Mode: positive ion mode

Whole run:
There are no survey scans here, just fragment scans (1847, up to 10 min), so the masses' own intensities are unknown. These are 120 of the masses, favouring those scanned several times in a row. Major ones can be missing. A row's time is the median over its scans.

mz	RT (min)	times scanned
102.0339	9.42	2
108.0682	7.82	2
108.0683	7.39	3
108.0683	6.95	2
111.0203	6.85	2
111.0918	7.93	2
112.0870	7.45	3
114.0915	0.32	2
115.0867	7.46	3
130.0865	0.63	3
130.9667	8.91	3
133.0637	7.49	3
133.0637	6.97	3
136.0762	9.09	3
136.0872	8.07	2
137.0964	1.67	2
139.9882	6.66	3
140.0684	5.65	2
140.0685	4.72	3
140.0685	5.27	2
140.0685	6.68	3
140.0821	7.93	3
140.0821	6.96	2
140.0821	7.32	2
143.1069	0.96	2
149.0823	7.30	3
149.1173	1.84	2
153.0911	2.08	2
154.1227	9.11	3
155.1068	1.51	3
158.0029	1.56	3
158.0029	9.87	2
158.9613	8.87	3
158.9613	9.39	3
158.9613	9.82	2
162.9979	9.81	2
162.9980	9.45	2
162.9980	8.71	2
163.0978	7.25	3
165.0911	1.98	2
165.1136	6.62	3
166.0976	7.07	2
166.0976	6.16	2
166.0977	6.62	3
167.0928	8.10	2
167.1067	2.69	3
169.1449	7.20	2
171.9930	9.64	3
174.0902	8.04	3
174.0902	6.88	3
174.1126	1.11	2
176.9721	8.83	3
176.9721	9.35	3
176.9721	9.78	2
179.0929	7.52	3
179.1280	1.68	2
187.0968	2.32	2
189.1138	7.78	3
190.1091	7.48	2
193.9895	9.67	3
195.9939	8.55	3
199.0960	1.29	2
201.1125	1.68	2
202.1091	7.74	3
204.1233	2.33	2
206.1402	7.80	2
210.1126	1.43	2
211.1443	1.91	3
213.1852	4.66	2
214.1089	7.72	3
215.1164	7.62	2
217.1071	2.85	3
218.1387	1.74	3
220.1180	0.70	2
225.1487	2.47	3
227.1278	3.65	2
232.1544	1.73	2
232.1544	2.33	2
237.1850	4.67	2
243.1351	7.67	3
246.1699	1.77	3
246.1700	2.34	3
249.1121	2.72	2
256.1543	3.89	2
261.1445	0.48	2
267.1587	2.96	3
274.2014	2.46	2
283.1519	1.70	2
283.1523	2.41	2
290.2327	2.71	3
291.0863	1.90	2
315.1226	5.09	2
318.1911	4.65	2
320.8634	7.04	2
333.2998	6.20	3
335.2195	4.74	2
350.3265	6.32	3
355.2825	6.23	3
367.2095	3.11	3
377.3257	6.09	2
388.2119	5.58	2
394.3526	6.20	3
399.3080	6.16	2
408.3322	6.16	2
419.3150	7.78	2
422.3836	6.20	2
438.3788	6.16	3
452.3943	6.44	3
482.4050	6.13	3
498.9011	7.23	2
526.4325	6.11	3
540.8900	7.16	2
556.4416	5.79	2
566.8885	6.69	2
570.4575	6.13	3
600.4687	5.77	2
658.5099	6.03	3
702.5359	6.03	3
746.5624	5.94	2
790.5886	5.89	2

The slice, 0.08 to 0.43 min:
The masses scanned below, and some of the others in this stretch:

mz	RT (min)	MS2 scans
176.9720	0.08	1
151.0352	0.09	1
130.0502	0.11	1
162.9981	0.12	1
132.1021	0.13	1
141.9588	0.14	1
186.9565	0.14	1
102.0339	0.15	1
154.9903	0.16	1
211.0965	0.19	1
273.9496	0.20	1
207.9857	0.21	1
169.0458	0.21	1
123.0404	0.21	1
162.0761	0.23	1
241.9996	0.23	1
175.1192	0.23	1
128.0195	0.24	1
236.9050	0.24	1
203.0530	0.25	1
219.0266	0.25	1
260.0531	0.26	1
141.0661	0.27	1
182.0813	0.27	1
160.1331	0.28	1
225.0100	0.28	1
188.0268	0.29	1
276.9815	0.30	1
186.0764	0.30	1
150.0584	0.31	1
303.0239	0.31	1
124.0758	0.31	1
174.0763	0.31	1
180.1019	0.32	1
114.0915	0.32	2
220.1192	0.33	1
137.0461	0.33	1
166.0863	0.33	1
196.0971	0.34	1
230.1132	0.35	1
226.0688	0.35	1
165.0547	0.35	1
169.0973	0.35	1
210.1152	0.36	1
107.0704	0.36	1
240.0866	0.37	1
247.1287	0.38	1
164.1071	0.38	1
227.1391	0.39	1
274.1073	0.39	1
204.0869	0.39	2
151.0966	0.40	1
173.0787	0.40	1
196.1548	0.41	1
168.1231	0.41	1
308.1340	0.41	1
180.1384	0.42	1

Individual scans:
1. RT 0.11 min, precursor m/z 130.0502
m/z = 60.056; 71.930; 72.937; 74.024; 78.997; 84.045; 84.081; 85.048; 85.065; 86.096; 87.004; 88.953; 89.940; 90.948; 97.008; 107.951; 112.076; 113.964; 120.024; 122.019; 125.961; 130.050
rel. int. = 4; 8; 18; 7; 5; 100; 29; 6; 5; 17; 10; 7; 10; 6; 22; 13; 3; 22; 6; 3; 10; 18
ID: C5H8NO3+; most likely C5H7NO3 as [M+H]+. No structure assigned.

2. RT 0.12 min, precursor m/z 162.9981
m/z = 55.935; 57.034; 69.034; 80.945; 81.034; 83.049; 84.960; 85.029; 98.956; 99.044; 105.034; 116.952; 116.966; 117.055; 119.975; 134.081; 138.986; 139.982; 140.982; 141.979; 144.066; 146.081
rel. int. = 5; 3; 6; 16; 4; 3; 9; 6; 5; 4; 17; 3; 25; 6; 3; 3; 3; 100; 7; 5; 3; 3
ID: Likely inorganic or metal-containing ion. Estimated probability 0.80.

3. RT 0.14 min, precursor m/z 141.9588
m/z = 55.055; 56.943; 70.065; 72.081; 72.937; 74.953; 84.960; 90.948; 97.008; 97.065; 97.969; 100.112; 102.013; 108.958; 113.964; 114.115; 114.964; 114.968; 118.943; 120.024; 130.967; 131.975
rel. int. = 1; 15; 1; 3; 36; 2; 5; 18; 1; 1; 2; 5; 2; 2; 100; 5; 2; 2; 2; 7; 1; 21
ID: Likely inorganic or metal-containing ion. Estimated probability 0.80.

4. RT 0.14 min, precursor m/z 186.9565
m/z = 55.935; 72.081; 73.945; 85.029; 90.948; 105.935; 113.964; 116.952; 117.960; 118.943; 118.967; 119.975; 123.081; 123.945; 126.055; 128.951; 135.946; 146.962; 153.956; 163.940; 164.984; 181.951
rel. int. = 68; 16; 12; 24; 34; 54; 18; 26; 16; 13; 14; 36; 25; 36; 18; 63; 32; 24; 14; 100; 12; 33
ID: Likely inorganic or metal-containing ion. Estimated probability 0.80.

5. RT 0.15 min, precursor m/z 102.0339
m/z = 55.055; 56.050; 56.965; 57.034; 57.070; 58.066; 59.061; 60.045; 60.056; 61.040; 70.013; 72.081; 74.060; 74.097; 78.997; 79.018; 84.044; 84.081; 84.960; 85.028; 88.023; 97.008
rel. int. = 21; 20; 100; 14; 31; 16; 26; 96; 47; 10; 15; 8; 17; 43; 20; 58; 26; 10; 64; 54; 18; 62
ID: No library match. No formula scored well.

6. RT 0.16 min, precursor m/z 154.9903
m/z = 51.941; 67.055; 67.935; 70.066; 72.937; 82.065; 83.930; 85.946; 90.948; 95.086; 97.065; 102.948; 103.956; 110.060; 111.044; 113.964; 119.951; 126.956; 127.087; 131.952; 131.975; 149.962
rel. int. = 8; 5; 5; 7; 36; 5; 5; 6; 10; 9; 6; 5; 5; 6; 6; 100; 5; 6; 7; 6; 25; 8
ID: Likely inorganic or metal-containing ion. Estimated probability 0.80.

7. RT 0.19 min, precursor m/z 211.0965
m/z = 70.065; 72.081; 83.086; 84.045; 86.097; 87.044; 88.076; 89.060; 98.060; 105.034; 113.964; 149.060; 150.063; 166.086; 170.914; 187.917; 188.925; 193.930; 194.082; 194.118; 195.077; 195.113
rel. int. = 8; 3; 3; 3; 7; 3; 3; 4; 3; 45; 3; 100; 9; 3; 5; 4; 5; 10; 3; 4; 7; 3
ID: Tentatively 2-(2-Hydroxyethoxy)ethyl benzoate, O=C(OCCOCCO)c1ccccc1 or a related isomer (C11H14O4, [M+H]+). Estimated probability 0.52. Likely class: Benzene and substituted derivatives.
Assigned peaks: 149.060 C9H9O2+; 105.034 C7H5O+; 89.060 C4H9O2+
Structure candidates for C11H14O4 [M+H]+, most likely first: 2-(2-Hydroxyethoxy)ethyl benzoate, O=C(OCCOCCO)c1ccccc1, p=44%; other, p=56%

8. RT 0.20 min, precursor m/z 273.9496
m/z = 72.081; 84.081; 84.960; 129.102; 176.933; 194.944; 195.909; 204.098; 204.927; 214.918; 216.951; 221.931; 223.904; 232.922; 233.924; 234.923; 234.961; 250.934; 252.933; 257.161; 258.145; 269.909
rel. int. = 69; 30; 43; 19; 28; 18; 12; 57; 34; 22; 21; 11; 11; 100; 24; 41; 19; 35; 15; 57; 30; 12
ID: Likely inorganic or metal-containing ion. Estimated probability 0.80.

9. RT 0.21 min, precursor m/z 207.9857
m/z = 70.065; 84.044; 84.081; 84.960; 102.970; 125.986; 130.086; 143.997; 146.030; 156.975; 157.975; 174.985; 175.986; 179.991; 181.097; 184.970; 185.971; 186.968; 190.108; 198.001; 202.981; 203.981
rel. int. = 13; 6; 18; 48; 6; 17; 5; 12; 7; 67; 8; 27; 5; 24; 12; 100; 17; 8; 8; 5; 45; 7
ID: Likely inorganic or metal-containing ion. Estimated probability 0.80.

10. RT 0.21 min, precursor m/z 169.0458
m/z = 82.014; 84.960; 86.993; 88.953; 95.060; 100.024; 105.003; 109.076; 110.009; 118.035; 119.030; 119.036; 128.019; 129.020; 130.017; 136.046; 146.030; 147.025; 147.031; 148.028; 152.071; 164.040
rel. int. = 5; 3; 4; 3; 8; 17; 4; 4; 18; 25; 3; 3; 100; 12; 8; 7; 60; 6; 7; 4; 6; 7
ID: Reads as magnesium adduct ion (MgC5H9N2O3+). A better scan would help confirm this. Estimated probability 0.91.

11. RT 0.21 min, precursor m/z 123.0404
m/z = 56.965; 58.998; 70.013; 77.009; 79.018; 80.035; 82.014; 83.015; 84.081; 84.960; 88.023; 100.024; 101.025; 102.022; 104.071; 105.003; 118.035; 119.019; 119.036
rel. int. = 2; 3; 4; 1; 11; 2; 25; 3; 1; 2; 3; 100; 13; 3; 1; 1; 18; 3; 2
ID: Reads as magnesium adduct ion (MgC4H7N2O+). Estimated probability 0.60.

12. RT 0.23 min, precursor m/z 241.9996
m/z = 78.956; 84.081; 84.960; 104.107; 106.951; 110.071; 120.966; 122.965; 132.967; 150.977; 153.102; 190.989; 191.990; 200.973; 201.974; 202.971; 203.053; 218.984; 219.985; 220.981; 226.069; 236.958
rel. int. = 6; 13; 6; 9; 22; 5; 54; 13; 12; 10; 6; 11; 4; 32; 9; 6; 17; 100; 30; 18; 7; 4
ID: Likely inorganic or metal-containing ion. Estimated probability 0.80.

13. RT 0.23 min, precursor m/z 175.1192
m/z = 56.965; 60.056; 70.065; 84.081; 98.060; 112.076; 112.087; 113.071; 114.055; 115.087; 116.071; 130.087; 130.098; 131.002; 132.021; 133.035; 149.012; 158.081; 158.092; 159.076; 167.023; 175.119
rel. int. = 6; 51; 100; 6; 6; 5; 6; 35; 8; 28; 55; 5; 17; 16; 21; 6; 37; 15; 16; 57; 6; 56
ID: [M+H]+ of C6H14N4O2, probably Arginine, NC(N)=NCCCC(N)C(=O)O. Estimated probability 0.89. Likely class: Carboxylic acids and derivatives.
Assigned peaks: 175.119 C6H15N4O2+ (precursor); 158.092 C6H12N3O2+; 130.098 C5H12N3O+; 116.071 C5H10NO2+; 115.087 C5H11N2O+; 114.055 C5H8NO2+; 113.071 C5H9N2O+; 112.087 C5H10N3+; 98.060 C5H8NO+; 84.081 C5H10N+; 70.065 C4H8N+
Structure candidates for C6H14N4O2 [M+H]+, most likely first: Arginine, NC(N)=NCCCC(N)C(=O)O, p=89%; other, p=11%

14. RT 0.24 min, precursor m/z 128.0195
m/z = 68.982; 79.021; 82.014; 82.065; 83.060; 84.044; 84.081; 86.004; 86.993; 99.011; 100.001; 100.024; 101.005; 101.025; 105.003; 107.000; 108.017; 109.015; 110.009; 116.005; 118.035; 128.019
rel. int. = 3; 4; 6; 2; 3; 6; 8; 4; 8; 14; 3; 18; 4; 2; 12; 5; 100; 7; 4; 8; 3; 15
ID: Reads as magnesium adduct ion (MgC3H6NO3+). Estimated probability 0.72.

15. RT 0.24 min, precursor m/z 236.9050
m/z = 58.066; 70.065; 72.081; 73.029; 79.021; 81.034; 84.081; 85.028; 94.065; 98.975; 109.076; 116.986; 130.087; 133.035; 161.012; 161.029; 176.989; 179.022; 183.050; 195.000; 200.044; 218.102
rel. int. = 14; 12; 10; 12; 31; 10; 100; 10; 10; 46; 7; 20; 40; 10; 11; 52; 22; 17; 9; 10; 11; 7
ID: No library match. No formula scored well.

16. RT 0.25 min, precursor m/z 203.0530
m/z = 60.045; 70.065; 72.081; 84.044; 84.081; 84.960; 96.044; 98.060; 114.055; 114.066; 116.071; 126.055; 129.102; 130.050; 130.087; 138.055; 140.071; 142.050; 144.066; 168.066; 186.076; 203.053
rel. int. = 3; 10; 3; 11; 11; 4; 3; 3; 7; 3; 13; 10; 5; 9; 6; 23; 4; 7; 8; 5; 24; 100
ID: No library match. No formula scored well. Low-mass fragments fit 138.055 C7H8NO2+, 130.050 C5H8NO3+, 126.055 C6H8NO2+, 98.060 C5H8NO+, 96.044 C5H6NO+, 84.044 C4H6NO+, 60.045 C2H6NO+. Possible markers: 84.044 (glutamate or glutamine fragment).

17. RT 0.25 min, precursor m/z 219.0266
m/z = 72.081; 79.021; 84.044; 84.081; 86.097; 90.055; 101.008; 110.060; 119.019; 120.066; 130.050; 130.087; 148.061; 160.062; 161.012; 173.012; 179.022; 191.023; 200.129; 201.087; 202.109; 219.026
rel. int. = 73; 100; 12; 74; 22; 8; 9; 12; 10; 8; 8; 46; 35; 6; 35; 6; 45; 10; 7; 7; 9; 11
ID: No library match. No formula scored well. Low-mass fragments fit 130.050 C5H8NO3+, 90.055 C3H8NO2+, 84.044 C4H6NO+.

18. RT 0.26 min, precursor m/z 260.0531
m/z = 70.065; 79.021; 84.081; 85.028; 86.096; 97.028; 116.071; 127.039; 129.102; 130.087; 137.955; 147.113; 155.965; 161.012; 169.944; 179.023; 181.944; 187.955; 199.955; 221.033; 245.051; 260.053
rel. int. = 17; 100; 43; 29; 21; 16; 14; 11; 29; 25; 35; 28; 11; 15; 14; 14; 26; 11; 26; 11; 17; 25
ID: Ion formula probably C6H15NO8P+. This spectrum alone may not be enough to confirm it. Much of the strong signal is not assigned to this ion.

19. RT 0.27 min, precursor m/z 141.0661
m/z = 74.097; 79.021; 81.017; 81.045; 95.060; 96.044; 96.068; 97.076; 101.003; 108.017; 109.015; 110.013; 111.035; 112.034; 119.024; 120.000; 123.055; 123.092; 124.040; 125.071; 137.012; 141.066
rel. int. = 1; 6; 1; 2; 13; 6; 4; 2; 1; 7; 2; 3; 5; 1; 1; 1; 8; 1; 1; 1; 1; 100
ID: C6H9N2O2+; most likely C6H8N2O2 as [M+H]+. No structure assigned. Estimated probability 0.86.
Assigned peaks: 141.066 C6H9N2O2+ (precursor); 124.040 C6H6NO2+; 123.055 C6H7N2O+; 109.015 C5H3NO2+•; 97.076 C5H9N2+; 96.044 C5H6NO+; 95.060 C5H7N2+; 81.045 C4H5N2+

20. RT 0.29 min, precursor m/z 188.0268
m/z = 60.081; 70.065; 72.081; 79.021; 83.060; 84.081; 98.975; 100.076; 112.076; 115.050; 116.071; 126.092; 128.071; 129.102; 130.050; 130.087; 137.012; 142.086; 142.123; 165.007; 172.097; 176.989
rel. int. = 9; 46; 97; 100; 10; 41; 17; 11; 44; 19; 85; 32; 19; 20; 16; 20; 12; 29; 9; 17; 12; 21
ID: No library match. No formula scored well. Low-mass fragments fit 115.050 C4H7N2O2+.

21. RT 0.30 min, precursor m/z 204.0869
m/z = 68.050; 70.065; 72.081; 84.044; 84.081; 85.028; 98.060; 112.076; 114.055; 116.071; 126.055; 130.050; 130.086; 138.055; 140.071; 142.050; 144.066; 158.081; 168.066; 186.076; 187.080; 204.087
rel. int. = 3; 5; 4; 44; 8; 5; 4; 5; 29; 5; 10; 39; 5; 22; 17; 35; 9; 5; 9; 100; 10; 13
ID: C8H14NO5+; most likely C8H13NO5 as [M+H]+. No structure assigned. Estimated probability 0.85. Likely class: Carboxylic acids and derivatives.
Assigned peaks: 204.087 C8H14NO5+ (precursor); 186.076 C8H12NO4+; 168.066 C8H10NO3+; 158.081 C7H12NO3+; 144.066 C6H10NO3+; 142.050 C6H8NO3+; 140.071 C7H10NO2+; 138.055 C7H8NO2+; 130.086 C6H12NO2+; 130.050 C5H8NO3+; 126.055 C6H8NO2+; 116.071 C5H10NO2+; 114.055 C5H8NO2+; 112.076 C6H10NO+; 98.060 C5H8NO+; 85.028 C4H5O2+; 84.081 C5H10N+; 84.044 C4H6NO+; 72.081 C4H10N+; 70.065 C4H8N+

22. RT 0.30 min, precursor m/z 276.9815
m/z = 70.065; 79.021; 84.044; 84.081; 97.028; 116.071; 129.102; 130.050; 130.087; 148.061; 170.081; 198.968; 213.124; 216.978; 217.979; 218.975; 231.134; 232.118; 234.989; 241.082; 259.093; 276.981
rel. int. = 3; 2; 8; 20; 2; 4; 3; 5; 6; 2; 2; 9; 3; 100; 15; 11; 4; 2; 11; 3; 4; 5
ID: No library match. No formula scored well.

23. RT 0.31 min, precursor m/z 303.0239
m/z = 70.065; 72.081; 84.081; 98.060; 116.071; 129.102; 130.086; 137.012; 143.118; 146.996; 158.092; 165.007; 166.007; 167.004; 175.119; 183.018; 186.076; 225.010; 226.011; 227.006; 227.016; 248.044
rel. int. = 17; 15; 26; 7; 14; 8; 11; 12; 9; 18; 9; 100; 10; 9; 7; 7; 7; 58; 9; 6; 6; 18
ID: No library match. No formula scored well. Low-mass fragments fit 98.060 C5H8NO+, 84.081 C5H10N+, 72.081 C4H10N+, 70.065 C4H8N+. Possible markers: 84.081 (lysine or pipecolate immonium), 70.065 (proline immonium).

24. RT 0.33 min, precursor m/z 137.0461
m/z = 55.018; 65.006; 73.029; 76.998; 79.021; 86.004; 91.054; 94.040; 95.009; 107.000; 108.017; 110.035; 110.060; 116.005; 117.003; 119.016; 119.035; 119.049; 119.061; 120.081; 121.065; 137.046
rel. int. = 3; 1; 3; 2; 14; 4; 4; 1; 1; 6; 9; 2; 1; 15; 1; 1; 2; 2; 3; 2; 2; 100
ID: C5H5N4O+; most likely C5H4N4O as [M+H]+. No structure assigned.

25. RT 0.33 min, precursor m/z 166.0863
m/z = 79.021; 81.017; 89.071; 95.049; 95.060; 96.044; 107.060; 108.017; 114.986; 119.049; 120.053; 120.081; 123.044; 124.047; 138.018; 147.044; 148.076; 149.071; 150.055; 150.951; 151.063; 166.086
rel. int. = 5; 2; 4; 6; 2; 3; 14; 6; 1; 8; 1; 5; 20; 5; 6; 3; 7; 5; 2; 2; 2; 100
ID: C9H12NO2+; most likely C9H11NO2 as [M+H]+. No structure assigned.

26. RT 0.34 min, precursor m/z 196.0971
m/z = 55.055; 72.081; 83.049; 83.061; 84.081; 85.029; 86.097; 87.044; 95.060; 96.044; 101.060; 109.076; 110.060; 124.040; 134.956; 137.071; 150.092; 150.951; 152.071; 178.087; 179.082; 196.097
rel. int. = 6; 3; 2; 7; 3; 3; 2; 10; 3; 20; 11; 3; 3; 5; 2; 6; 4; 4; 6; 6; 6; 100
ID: C10H14NO3+; most likely C10H13NO3 as [M+H]+. No structure assigned. Estimated probability 0.81.
Assigned peaks: 196.097 C10H14NO3+ (precursor); 178.087 C10H12NO2+; 152.071 C8H10NO2+; 150.092 C9H12NO+; 124.040 C6H6NO2+; 110.060 C6H8NO+; 101.060 C5H9O2+; 96.044 C5H6NO+; 87.044 C4H7O2+; 85.029 C4H5O2+; 84.081 C5H10N+; 83.049 C5H7O+; 72.081 C4H10N+; 55.055 C4H7+

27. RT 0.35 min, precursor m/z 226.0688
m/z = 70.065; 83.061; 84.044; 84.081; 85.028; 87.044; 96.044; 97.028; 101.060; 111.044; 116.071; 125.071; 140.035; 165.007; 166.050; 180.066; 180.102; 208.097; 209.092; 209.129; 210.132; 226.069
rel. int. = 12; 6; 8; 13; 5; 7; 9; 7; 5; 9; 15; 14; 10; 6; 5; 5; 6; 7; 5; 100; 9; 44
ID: Appears at about the same time as scan 21, and the two masses fit one molecule, C8H13NO5, as [M+H]+ there and [M+Na]+ here. That would make the ion C8H13NNaO5+.

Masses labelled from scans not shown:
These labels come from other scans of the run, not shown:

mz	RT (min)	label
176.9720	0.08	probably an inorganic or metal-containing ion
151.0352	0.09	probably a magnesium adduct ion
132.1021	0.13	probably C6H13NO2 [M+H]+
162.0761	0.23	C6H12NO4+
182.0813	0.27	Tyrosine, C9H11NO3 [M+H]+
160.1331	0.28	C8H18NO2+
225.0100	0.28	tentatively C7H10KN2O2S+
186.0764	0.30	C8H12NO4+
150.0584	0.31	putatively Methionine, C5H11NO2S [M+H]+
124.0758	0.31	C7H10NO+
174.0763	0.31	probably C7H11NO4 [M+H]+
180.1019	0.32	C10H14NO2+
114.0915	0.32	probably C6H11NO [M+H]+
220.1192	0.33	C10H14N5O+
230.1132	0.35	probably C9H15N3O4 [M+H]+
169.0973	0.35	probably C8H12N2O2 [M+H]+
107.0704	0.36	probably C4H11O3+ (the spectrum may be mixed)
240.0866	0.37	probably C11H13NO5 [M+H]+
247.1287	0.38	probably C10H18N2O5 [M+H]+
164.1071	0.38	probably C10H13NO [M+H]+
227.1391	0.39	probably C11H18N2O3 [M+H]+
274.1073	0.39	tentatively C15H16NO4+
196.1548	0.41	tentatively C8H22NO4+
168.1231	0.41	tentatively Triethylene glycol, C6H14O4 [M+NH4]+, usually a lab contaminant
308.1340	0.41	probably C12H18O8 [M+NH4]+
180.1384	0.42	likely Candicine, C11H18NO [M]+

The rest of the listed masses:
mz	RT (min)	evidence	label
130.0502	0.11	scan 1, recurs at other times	probably C5H7NO3 [M+H]+ (perhaps background, or a peak's tail)
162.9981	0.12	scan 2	probably an inorganic or metal-containing ion
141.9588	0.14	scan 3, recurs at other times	probably an inorganic or metal-containing ion (perhaps background, or a peak's tail)
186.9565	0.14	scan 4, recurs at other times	probably an inorganic or metal-containing ion (perhaps background, or a peak's tail)
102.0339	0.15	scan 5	unassigned
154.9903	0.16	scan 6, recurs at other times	probably an inorganic or metal-containing ion (perhaps background, or a peak's tail)
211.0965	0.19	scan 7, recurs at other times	tentatively 2-(2-Hydroxyethoxy)ethyl benzoate or an isomer, C11H14O4 [M+H]+, usually a lab contaminant (perhaps background, or a peak's tail)
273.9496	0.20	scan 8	probably an inorganic or metal-containing ion
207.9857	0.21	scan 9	probably an inorganic or metal-containing ion
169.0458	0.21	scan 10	probably a magnesium adduct ion
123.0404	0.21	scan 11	probably a magnesium adduct ion
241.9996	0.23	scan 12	probably an inorganic or metal-containing ion
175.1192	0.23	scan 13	likely Arginine, C6H14N4O2 [M+H]+
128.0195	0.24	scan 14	probably a magnesium adduct ion
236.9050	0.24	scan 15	unassigned
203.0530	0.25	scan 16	unassigned
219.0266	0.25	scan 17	unassigned
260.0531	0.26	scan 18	tentatively C6H15NO8P+ (the spectrum may be mixed)
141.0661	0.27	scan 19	probably C6H8N2O2 [M+H]+
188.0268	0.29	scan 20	unassigned
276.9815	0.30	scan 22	unassigned
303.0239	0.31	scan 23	unassigned
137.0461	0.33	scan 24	probably C5H4N4O [M+H]+
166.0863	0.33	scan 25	probably C9H11NO2 [M+H]+
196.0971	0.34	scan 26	probably C10H13NO3 [M+H]+
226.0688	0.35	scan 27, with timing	probably [M+Na]+ of the molecule that gives 204.0869 (C8H13NO5)
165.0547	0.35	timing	probably [M+H-NH3]+ of the molecule that gives 182.0813 (Tyrosine)
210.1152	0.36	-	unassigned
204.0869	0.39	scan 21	probably C8H13NO5 [M+H]+
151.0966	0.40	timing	probably [M+H]+ of the molecule that gives 168.1231 (tentatively Triethylene glycol), usually a lab contaminant
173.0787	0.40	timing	probably [M+Na]+ of the molecule that gives 168.1231 (tentatively Triethylene glycol), usually a lab contaminant

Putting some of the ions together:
- At 0.27 min, 2 masses probably come from one molecule, Tyrosine (C9H11NO3): 182.0813 [M+H]+ and 165.0547 [M+H-NH3]+.
- At 0.39 min, 2 masses probably come from one molecule, C8H13NO5: 204.0869 [M+H]+ and 226.0688 [M+Na]+.
- At 0.41 min, 3 masses probably come from one molecule, tentatively Triethylene glycol (C6H14O4), usually a lab contaminant: 168.1231 [M+NH4]+, 151.0966 [M+H]+ and 173.0787 [M+Na]+.